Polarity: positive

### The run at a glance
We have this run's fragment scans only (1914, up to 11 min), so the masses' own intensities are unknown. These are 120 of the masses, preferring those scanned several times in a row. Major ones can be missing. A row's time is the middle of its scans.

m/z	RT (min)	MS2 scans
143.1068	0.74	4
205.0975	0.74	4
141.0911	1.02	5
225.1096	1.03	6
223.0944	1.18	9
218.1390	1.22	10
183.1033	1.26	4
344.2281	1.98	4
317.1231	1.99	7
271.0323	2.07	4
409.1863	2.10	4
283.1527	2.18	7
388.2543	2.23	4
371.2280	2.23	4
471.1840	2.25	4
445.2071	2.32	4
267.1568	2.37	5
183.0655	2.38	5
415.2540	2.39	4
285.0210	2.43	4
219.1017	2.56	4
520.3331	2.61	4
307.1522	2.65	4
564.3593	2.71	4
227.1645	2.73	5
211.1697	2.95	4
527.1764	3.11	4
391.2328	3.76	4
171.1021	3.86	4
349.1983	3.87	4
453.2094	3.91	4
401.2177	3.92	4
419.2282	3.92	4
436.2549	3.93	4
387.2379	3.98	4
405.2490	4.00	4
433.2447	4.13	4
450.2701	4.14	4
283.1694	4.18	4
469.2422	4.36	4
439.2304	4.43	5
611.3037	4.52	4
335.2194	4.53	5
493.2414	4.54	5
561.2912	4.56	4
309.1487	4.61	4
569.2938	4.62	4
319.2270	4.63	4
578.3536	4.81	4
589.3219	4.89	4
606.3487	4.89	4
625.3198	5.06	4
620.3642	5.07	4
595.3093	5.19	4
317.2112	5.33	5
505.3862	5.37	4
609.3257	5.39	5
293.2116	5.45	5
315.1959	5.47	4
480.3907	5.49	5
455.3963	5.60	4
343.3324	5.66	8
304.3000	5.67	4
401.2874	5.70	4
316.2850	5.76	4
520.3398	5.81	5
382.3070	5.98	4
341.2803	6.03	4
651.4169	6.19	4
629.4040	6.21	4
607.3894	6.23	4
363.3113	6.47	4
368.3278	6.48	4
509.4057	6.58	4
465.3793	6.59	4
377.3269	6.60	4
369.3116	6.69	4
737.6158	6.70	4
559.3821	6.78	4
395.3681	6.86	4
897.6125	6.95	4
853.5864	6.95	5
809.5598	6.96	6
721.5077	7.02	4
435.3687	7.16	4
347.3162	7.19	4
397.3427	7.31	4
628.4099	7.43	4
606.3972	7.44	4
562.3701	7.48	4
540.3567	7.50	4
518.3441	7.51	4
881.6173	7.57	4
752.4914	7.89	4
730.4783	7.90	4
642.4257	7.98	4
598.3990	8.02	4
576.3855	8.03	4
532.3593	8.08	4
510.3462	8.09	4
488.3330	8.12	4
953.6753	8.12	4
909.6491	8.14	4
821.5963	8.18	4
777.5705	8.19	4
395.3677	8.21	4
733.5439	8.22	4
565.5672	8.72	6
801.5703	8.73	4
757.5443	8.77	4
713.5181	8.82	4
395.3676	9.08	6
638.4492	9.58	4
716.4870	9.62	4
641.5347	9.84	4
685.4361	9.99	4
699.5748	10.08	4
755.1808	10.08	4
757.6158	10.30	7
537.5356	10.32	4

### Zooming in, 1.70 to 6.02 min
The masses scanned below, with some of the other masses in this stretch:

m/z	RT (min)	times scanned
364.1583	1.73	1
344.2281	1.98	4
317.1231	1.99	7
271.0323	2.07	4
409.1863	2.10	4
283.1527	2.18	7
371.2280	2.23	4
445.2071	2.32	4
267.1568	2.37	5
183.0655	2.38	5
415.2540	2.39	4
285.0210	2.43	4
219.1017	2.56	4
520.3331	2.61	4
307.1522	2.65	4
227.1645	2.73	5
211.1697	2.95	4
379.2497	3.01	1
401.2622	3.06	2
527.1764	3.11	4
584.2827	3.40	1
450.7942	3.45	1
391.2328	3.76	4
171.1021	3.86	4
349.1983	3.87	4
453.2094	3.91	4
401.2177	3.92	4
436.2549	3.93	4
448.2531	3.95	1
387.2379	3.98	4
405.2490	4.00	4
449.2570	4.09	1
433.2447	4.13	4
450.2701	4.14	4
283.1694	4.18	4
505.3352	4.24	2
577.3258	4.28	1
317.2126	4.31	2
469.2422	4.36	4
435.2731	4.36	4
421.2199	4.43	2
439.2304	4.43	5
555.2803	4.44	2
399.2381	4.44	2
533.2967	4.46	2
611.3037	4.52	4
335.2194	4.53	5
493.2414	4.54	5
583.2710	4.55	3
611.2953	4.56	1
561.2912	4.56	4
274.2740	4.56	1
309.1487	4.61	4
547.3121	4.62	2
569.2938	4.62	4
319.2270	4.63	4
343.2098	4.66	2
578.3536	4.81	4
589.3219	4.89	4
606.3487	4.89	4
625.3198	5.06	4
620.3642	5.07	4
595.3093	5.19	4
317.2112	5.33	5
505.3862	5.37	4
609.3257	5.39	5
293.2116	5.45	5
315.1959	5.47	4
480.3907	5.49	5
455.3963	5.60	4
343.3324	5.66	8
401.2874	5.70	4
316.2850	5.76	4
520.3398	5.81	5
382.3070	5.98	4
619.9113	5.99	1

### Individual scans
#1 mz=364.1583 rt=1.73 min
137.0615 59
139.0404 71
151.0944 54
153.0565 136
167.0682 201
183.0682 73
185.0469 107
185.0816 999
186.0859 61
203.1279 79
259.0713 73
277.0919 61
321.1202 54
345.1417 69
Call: Best ion formula, uncertain: C15H26NO9+. This scan alone may not settle the call.
Peaks: 277.0919 = C11H17O8+ loss of C4H9NO; 203.1279 = C10H19O4+ loss of C5H7NO5; 185.0816 = C9H13O4+ loss of C6H13NO5; 185.0469 = C11H7NO2+•; 153.0565 = C11H7N+•

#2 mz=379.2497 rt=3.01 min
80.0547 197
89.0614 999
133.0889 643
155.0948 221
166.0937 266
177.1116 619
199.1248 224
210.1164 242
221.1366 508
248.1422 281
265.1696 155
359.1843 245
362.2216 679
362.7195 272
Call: No confident match or formula.

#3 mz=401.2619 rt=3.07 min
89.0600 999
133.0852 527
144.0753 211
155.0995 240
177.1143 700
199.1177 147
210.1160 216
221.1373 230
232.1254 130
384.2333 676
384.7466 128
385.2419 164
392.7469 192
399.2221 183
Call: By mass alone: 89.0600 C4H9O2+.

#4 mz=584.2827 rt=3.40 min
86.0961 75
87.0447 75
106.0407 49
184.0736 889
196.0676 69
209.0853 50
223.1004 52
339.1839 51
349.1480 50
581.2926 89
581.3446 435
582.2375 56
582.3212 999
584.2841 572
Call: By mass alone: 87.0447 C4H7O2+, 86.0961 C5H12N+.

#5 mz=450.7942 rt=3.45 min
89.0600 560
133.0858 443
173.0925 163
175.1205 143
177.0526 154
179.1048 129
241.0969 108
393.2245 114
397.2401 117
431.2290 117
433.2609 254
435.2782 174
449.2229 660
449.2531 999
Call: By mass alone: 173.0925 C7H13N2O3+, 89.0600 C4H9O2+.

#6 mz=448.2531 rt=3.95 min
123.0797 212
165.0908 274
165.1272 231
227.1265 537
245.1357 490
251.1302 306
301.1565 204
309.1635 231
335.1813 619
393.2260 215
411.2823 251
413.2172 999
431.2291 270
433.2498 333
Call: Best ion formula, uncertain: C21H38NO9+. Another ion of the same compound would help confirm this.

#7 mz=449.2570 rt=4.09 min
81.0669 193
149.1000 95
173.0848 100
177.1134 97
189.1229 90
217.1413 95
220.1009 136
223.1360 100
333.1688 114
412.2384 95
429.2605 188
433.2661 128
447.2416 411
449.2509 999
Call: Unknown.

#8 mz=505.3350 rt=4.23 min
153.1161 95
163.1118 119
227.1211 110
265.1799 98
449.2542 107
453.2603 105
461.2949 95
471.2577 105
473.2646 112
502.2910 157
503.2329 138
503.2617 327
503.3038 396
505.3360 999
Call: Ion formula C24H50NaO9+; adduct and structure open. Another ion of the same compound would help confirm this.

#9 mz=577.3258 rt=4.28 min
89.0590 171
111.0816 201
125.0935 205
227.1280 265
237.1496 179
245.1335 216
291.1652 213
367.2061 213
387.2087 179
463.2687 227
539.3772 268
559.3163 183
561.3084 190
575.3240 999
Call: Mass differences fit H2O to 559.3163.

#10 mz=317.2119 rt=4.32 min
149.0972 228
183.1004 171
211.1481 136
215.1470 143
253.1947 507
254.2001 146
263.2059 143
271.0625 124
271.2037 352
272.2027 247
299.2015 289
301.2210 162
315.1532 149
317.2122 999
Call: Ion C20H29O3+, likely [M+H]+ of C20H28O3; structure open.

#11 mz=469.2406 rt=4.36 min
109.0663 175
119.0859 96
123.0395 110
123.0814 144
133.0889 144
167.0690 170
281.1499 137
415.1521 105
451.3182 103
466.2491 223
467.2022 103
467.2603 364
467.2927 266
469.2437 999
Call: Best ion formula, uncertain: C22H38NaO9+. Another ion of the same compound would help confirm this.

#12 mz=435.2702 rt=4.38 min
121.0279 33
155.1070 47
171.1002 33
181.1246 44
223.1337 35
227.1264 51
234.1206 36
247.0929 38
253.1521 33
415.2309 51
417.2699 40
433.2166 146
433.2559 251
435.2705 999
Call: Best ion formula, uncertain: C23H40NaO6+. This scan alone may not settle the call.

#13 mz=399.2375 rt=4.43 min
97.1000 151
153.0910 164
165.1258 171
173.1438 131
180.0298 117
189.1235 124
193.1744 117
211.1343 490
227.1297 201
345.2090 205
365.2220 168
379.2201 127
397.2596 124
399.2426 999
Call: Unknown.

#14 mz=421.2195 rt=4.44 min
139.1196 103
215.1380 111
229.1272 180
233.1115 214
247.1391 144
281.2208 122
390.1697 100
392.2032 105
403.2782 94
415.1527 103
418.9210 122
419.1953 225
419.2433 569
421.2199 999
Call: Best ion formula, uncertain: C21H34NaO7+. This scan alone may not settle the call. Some main peaks are unassigned, so the spectrum may be mixed.

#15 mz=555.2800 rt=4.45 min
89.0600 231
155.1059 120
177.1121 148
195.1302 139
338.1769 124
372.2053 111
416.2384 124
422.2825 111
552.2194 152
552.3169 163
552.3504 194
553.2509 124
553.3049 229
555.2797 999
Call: Best ion formula, uncertain: C29H39N4O7+. This spectrum alone may not be enough to confirm it.
Peaks: 555.2797 = C29H39N4O7+ (precursor); 416.2384 = C19H34N3O7+ loss of C10H5N; 372.2053 = C21H28N2O4+•; 338.1769 = C21H24NO3+

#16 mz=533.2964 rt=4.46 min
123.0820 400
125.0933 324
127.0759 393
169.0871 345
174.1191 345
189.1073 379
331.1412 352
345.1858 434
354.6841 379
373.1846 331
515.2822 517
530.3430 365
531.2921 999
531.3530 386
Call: By mass alone: 127.0759 C7H11O2+.

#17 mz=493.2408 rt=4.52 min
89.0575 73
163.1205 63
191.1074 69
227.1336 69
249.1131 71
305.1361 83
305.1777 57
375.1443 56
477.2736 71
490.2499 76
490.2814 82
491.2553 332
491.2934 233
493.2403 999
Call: Best ion formula, uncertain: C24H38NaO9+. Another ion of the same compound would help confirm this.

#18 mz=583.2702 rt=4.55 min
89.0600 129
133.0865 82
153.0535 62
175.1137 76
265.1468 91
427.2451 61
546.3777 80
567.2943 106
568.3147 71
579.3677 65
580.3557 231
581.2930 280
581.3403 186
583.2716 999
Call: By mass alone: 133.0865 C6H13O3+, 89.0600 C4H9O2+.

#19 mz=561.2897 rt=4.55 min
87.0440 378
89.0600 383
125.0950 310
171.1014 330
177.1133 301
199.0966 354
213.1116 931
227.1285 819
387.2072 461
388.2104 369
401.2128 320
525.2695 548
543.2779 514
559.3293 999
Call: Mass differences fit 2 H2O to 525.2695. By mass alone: 89.0600 C4H9O2+, 87.0440 C4H7O2+.

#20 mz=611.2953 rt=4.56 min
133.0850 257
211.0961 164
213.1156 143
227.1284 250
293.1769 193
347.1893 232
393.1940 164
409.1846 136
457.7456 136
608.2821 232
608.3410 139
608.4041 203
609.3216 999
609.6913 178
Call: No confident match or formula.

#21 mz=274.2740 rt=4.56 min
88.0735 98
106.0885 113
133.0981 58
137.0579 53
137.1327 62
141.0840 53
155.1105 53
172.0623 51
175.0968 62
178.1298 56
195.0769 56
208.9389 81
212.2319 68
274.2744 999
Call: Best ion formula, uncertain: C16H36NO2+.

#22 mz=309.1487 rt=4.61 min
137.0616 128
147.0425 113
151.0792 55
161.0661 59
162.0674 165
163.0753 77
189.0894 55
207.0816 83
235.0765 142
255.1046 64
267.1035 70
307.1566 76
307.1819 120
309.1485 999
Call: Best ion formula, uncertain: C20H21O3+.

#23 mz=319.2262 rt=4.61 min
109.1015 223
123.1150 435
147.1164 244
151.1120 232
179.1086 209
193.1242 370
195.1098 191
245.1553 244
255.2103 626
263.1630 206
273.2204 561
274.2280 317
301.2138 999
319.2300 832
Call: Mass differences fit CH2O2 to 273.2204, C4H8 to 263.1630, CH2O2 + H2O to 255.2103. By mass alone: 151.1120 C10H15O+, 147.1164 C11H15+, 109.1015 C8H13+.

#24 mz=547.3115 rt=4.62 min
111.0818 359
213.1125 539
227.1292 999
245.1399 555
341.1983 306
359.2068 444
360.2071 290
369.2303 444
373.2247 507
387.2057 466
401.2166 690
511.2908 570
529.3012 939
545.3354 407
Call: Mass differences fit H2O to 529.3012, 2 H2O to 511.2908.

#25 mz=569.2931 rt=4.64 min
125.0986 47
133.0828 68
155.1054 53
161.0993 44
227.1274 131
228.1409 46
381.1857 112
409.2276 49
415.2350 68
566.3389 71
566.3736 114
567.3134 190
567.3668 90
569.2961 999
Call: No confident match or formula.

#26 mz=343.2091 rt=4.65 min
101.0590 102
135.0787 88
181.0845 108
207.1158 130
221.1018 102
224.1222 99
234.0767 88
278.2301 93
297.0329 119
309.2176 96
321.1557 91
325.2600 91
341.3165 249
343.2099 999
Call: Best ion formula, uncertain: C16H32NaO6+. Another ion of the same compound would help confirm this.

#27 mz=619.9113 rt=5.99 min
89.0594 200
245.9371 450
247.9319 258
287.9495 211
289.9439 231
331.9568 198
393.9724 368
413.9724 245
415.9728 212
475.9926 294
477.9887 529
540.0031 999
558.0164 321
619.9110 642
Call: By mass alone: 89.0594 C4H9O2+.

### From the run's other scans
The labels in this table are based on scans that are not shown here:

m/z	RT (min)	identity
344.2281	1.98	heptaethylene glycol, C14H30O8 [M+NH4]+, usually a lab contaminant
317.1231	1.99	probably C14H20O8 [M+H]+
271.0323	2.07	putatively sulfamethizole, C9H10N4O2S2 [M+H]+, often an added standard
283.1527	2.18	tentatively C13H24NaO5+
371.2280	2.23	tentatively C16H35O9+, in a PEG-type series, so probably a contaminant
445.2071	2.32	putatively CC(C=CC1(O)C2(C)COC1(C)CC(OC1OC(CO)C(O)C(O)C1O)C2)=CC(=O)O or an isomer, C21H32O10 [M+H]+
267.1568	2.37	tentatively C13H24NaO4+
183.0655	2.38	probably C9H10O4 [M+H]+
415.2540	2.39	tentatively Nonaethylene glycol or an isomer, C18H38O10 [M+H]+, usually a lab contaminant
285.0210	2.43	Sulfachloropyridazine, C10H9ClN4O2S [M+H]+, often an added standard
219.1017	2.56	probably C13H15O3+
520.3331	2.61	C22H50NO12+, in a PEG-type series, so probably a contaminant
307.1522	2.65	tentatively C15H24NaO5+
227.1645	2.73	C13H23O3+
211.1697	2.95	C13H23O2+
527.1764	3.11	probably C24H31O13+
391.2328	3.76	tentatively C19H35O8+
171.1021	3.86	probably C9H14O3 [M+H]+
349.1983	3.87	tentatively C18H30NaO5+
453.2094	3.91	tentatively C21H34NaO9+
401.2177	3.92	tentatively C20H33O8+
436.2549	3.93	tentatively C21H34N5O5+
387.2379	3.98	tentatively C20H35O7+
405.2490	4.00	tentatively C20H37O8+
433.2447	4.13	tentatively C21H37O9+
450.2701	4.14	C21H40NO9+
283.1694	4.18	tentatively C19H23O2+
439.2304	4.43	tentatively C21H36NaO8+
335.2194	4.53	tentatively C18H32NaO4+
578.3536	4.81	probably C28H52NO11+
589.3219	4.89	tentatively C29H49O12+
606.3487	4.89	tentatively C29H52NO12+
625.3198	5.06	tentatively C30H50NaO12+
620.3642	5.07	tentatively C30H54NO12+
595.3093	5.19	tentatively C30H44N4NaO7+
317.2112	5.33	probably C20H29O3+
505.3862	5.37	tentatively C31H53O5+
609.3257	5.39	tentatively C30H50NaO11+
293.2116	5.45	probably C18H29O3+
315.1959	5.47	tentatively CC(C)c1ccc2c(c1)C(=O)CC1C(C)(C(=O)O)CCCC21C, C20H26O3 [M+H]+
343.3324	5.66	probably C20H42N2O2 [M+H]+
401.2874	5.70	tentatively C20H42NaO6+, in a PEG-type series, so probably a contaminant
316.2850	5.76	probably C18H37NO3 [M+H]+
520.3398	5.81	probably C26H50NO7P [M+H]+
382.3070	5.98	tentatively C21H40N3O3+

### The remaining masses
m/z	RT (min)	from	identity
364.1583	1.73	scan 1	tentatively C15H26NO9+
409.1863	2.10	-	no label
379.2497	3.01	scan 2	no label
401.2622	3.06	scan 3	no label
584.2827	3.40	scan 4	no label
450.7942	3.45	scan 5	no label
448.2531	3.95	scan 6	tentatively C21H38NO9+
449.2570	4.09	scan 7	no label
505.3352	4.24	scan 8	probably C24H50NaO9+
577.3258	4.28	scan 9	no label
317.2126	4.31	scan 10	probably C20H28O3 [M+H]+
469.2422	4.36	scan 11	tentatively C22H38NaO9+
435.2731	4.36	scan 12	tentatively C23H40NaO6+
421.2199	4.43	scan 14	tentatively C21H34NaO7+ (the spectrum may be mixed)
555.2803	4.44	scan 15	tentatively C29H39N4O7+
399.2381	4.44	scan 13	no label
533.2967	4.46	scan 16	no label
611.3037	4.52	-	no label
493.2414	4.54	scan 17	tentatively C24H38NaO9+
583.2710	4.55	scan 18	no label
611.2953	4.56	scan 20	no label
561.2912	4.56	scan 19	no label
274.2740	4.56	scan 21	tentatively C16H36NO2+
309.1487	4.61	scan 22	tentatively C20H21O3+
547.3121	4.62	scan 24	no label
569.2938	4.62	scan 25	no label
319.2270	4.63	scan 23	no label
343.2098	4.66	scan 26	tentatively C16H32NaO6+
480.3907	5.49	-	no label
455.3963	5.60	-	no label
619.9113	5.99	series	probably a PEG-type polymer or detergent, one of a series 44.026 Da apart in neutral mass